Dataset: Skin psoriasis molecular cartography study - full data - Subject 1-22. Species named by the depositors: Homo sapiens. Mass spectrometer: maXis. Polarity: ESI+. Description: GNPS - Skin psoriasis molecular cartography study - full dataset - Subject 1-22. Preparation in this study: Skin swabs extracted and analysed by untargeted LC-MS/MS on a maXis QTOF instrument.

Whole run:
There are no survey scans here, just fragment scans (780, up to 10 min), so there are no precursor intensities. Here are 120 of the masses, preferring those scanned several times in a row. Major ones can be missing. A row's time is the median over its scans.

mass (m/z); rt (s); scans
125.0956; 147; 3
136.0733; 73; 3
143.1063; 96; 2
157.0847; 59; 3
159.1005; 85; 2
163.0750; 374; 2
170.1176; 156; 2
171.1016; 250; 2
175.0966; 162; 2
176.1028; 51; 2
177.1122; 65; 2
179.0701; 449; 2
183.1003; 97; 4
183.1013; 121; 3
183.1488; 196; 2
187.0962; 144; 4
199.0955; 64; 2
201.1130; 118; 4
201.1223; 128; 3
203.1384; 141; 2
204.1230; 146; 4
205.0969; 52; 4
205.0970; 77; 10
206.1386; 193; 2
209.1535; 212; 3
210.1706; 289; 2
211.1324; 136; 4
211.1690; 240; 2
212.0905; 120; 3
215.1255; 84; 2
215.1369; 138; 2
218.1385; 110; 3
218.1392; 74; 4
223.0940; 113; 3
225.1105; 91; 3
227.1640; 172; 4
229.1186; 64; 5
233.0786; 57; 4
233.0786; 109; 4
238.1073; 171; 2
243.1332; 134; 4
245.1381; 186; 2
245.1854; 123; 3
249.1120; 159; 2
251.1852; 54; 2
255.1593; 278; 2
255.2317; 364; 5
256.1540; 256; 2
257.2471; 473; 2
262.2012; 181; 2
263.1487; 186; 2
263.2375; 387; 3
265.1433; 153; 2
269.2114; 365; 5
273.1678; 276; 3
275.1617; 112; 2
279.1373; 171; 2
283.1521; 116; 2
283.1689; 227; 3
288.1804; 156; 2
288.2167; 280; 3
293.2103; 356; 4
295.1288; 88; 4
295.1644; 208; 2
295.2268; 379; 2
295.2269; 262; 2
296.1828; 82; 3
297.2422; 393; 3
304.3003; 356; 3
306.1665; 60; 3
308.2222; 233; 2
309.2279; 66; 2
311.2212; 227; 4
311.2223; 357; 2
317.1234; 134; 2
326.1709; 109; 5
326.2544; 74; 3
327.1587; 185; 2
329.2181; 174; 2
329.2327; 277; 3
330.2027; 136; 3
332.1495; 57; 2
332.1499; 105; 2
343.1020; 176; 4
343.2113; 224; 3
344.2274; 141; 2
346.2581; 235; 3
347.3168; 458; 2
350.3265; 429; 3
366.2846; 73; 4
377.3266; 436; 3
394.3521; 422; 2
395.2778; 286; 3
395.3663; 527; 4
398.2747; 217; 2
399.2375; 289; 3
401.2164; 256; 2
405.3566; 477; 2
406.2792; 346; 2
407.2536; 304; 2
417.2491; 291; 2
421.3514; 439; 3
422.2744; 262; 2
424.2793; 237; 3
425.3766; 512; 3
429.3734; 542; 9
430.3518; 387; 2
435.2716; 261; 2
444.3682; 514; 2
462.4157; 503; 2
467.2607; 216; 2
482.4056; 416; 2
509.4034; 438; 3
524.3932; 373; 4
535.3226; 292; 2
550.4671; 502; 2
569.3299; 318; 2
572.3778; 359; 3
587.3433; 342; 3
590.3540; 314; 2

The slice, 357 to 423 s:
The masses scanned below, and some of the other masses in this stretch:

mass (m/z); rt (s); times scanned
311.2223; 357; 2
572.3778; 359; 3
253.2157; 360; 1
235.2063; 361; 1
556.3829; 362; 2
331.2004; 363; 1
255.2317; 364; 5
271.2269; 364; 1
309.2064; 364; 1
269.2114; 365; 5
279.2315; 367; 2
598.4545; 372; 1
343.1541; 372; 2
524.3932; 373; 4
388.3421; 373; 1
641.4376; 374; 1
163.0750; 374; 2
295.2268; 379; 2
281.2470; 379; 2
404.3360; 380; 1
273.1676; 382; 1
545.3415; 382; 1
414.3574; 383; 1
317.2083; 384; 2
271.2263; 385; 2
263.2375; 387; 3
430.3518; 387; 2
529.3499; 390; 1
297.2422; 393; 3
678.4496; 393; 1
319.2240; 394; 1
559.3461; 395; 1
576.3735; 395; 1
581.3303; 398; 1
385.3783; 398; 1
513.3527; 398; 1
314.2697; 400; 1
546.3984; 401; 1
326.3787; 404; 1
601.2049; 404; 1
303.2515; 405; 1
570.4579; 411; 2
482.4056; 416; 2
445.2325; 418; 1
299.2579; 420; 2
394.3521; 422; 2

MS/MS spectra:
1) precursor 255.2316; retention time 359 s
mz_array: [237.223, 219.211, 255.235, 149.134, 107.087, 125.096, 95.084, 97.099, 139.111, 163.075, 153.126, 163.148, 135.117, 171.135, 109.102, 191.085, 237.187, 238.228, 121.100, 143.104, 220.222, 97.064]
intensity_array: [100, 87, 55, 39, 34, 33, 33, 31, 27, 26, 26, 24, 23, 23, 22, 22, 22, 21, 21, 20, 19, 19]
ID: Mass differences fit 2 H2O to 219.211. Small ions: 109.102 C8H13+.

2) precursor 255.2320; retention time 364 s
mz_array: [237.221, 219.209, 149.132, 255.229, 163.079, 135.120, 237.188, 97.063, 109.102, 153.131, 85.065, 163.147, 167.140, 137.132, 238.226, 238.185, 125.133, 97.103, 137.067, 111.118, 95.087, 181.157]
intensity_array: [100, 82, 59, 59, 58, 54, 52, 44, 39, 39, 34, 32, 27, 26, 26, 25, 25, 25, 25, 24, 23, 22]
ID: Mass differences fit H2O to 237.221. Small ions: 125.133 C9H17+, 111.118 C8H15+, 109.102 C8H13+. Tentative formulas, best first: C16H31O2+, score 0.78.

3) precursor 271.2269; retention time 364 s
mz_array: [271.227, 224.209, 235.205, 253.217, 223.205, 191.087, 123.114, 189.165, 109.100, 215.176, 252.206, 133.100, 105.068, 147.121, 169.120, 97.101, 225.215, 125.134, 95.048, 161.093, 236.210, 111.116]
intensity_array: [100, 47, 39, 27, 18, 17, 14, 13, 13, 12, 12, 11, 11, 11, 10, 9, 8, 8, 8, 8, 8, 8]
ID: Mass differences fit H2O to 253.217, 2 H2O to 235.205. Tentative composition C16H31O3+. A better scan would help confirm this.

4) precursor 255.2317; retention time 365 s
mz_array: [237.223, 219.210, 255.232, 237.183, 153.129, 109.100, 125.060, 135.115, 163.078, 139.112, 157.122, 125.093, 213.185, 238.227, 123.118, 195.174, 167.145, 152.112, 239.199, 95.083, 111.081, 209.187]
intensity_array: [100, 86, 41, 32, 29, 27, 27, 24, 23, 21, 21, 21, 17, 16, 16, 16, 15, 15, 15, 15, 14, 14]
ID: Mass differences fit 2 H2O to 219.210, C3H6 to 213.185. Ion formula C16H31O2+; adduct and structure open.

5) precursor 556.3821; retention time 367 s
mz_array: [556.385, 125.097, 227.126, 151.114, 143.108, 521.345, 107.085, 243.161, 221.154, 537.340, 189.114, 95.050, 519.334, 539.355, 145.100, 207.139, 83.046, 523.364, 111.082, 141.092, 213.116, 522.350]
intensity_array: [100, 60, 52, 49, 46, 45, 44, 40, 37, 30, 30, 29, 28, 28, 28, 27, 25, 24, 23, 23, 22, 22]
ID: Mass differences fit NH3 to 539.355, H2O + NH3 to 521.345. Small ions: 141.092 C8H13O2+, 125.097 C8H13O+, 111.082 C7H11O+, 95.050 C6H7O+.

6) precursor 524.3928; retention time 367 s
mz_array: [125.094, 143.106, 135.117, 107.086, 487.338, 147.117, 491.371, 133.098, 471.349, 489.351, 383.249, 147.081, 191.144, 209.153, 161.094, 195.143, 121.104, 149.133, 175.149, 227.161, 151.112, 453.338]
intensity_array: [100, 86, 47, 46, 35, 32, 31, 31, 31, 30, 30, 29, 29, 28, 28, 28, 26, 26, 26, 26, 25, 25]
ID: Tentative composition C30H54NO6+.

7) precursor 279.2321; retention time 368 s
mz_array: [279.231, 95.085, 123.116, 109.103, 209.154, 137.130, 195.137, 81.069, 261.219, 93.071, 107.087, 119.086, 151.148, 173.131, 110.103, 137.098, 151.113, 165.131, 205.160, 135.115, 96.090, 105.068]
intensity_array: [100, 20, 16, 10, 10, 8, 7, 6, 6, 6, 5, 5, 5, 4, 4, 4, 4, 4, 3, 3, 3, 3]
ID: Ion formula C18H31O2+; adduct and structure open. Class: Fatty Acyls.

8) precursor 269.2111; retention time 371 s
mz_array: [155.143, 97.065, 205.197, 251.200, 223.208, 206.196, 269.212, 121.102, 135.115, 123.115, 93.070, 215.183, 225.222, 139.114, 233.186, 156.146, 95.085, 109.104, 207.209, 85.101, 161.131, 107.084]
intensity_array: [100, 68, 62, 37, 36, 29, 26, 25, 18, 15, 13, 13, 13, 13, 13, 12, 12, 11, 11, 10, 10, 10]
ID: Mass differences fit H2O to 251.200, CO2 to 225.222. Ion formula C16H29O3+; adduct and structure open. A better scan would help confirm this.

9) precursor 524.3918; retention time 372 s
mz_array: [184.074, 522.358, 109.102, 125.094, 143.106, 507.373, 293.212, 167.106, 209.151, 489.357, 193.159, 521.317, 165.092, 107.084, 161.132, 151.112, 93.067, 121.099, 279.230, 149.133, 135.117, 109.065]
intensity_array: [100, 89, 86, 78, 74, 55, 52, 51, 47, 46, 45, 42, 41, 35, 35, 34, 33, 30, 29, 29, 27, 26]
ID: Mass differences fit H2O + NH3 to 489.357. Small ions: 151.112 C10H15O+, 149.133 C11H17+, 135.117 C10H15+, 109.102 C8H13+.

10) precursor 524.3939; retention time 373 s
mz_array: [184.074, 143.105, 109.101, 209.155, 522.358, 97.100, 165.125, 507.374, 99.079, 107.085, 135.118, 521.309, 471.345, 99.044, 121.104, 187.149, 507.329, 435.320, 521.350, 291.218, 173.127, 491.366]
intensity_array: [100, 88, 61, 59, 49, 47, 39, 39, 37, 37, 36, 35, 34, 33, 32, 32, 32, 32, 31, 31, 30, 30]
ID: Small ions: 135.118 C10H15+, 109.101 C8H13+, 107.085 C8H11+.

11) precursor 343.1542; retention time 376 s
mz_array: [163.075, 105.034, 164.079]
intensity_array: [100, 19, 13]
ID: Tentatively Di(propylene glycol) dibenzoate, CC(COCC(C)OC(=O)c1ccccc1)OC(=O)c1ccccc1 (C20H22O5, [M+H]+). Class: Benzene and substituted derivatives.
Ranked candidates for C20H22O5 [M+H]+: Di(propylene glycol) dibenzoate, CC(COCC(C)OC(=O)c1ccccc1)OC(=O)c1ccccc1, p=0.61 | 2-(2-benzoyloxypropoxy)propyl benzoate, CC(COC(=O)c1ccccc1)OCC(C)OC(=O)c1ccccc1, p=0.11 | 3-(3-benzoyloxypropoxy)propyl benzoate, O=C(OCCCOCCCOC(=O)c1ccccc1)c1ccccc1, p=0.10 | 2-(1-benzoyloxypropan-2-yloxy)propyl benzoate, CC(COC(=O)c1ccccc1)OC(C)COC(=O)c1ccccc1, p=0.09 | not listed, p=0.09

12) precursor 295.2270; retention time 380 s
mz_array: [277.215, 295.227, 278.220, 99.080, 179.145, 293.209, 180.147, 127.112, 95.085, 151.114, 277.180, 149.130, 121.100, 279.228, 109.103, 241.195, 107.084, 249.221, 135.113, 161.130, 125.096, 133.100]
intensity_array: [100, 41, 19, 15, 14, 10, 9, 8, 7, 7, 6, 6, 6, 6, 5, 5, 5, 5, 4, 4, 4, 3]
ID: Mass differences fit H2O to 277.215. Likely formula C18H30O3 ([M+H]+, ion C18H31O3+).

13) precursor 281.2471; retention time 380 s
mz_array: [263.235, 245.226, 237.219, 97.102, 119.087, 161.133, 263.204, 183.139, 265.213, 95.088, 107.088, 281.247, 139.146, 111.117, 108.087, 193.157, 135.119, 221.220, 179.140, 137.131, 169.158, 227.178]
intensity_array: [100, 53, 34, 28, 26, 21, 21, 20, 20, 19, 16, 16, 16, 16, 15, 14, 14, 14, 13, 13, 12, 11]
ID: Mass differences fit H2O to 263.235, 2 H2O to 245.226. Ion formula C18H33O2+; adduct and structure open.

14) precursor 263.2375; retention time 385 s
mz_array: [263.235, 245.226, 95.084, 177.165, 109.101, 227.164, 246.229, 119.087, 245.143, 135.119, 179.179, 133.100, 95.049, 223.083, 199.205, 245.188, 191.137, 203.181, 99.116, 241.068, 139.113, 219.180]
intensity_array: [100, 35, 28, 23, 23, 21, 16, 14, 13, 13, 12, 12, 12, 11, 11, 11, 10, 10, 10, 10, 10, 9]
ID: Mass differences fit H2O to 245.226. Ion formula C18H31O+; adduct and structure open.

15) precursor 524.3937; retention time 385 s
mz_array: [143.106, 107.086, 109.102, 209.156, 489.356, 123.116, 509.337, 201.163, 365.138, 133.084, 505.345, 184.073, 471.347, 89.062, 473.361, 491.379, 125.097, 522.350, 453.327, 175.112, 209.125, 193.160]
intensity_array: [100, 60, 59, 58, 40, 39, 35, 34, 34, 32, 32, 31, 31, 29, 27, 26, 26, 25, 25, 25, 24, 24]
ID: Mass differences fit H2O + NH3 to 489.356. Small ions: 125.097 C8H13O+, 123.116 C9H15+, 109.102 C8H13+, 107.086 C8H11+.

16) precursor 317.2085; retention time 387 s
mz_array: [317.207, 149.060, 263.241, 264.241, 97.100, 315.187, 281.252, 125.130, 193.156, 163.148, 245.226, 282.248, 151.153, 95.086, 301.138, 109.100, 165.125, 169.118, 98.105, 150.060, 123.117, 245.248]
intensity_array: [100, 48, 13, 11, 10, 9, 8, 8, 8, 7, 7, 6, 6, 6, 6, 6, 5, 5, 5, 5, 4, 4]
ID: Small ions: 163.148 C12H19+, 123.117 C9H15+, 97.100 C7H13+, 95.086 C7H11+.

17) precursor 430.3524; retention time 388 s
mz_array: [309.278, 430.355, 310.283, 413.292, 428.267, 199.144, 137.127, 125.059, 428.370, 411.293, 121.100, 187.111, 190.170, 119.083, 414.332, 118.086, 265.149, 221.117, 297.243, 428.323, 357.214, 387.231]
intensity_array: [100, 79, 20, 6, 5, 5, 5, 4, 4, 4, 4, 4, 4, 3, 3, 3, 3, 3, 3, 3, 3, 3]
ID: Tentative composition C24H48NO5+.

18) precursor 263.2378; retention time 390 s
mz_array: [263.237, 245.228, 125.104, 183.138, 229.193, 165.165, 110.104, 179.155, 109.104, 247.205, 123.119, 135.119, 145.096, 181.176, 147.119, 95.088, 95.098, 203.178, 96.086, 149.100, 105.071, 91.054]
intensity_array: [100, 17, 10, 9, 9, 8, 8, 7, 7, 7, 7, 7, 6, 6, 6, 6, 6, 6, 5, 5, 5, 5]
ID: Mass differences fit H2O to 245.228. Tentative composition C18H31O+.

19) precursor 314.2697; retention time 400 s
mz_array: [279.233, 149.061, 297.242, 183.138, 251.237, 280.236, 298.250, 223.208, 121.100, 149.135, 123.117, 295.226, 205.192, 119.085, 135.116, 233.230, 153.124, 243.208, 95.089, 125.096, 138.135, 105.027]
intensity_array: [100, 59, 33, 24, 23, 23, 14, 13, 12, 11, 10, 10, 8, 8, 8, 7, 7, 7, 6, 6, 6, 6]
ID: Ion formula C18H36NO3+; adduct and structure open.

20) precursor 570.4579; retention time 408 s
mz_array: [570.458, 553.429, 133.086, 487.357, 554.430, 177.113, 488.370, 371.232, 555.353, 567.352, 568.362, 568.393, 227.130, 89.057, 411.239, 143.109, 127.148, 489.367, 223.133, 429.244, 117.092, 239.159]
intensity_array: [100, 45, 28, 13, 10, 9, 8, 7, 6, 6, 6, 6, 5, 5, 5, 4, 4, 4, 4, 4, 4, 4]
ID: Mass differences fit NH3 to 553.429. Likely formula C29H60O9 ([M+NH4]+, ion C29H64NO9+). Class: Organooxygen compounds. A better scan would help confirm this.
Ranked candidates for C29H60O9 [M+NH4]+: CCCCCCCCCCCCCOCCOCCOCCOCCOCCOCCOCCOCCO, p=0.27 | CC(C)CCCCCCCCCCOCCOCCOCCOCCOCCOCCOCCOCCO, p=0.06 | not listed, p=0.67

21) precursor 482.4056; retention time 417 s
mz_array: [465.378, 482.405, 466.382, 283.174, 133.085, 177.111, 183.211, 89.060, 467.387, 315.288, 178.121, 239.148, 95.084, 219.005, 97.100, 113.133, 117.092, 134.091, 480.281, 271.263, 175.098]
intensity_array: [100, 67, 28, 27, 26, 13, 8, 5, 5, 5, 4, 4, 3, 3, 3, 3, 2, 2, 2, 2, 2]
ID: Mass differences fit NH3 to 465.378. Likely formula C25H52O7 ([M+NH4]+, ion C25H56NO7+). Class: Organooxygen compounds.
Ranked candidates for C25H52O7 [M+NH4]+: CCCCCCCCCCCCCOCCOCCOCCOCCOCCOCCO, p=0.33 | CC(C)CCCCCCCCCCOCCOCCOCCOCCOCCOCCO, p=0.15 | not listed, p=0.52

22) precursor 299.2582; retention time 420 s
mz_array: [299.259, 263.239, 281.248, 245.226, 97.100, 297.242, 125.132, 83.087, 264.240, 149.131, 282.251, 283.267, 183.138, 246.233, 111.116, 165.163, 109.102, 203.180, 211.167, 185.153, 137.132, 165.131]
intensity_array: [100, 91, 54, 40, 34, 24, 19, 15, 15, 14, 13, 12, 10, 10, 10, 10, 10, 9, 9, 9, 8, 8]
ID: Mass differences fit H2O to 281.248, 3 H2O to 245.226. Ion formula C18H35O3+; adduct and structure open.

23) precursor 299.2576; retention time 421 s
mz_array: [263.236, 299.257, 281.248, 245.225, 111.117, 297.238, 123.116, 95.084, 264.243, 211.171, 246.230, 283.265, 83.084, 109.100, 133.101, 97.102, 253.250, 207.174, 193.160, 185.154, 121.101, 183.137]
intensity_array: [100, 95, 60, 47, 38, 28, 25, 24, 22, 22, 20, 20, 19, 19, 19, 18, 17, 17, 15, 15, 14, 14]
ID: Ion formula C18H35O3+; adduct and structure open.

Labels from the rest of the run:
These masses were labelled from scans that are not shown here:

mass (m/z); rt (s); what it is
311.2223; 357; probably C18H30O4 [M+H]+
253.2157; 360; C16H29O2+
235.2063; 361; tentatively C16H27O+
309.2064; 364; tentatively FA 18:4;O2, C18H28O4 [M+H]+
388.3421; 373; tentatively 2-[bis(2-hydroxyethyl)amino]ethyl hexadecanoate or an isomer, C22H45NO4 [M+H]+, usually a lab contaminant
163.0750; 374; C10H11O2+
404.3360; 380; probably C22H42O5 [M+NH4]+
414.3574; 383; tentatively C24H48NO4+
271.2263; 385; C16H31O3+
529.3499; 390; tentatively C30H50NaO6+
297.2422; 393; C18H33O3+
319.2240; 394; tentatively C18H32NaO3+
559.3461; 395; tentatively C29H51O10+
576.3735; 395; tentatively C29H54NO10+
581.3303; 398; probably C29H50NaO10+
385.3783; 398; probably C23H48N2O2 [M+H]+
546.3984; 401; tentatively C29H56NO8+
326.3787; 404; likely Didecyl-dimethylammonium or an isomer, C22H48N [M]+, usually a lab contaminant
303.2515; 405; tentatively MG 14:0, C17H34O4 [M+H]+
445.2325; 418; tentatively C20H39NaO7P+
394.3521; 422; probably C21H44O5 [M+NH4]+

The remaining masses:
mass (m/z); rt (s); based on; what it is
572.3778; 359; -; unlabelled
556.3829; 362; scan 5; unlabelled
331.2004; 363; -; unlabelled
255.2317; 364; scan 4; probably C16H31O2+
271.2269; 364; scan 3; tentatively C16H31O3+
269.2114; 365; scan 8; probably C16H29O3+
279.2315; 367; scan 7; C18H31O2+
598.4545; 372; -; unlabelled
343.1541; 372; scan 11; tentatively Di(propylene glycol) dibenzoate, C20H22O5 [M+H]+, usually a lab contaminant
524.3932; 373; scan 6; tentatively C30H54NO6+
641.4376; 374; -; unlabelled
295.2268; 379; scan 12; probably C18H30O3 [M+H]+
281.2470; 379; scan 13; C18H33O2+
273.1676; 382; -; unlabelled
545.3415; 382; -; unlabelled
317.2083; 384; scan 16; unlabelled
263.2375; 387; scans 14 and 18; probably C18H31O+
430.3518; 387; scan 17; tentatively C24H48NO5+
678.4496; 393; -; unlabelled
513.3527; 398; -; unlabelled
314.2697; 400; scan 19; C18H36NO3+
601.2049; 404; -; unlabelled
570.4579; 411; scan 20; probably C29H60O9 [M+NH4]+
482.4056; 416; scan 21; probably C25H52O7 [M+NH4]+
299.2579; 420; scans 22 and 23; C18H35O3+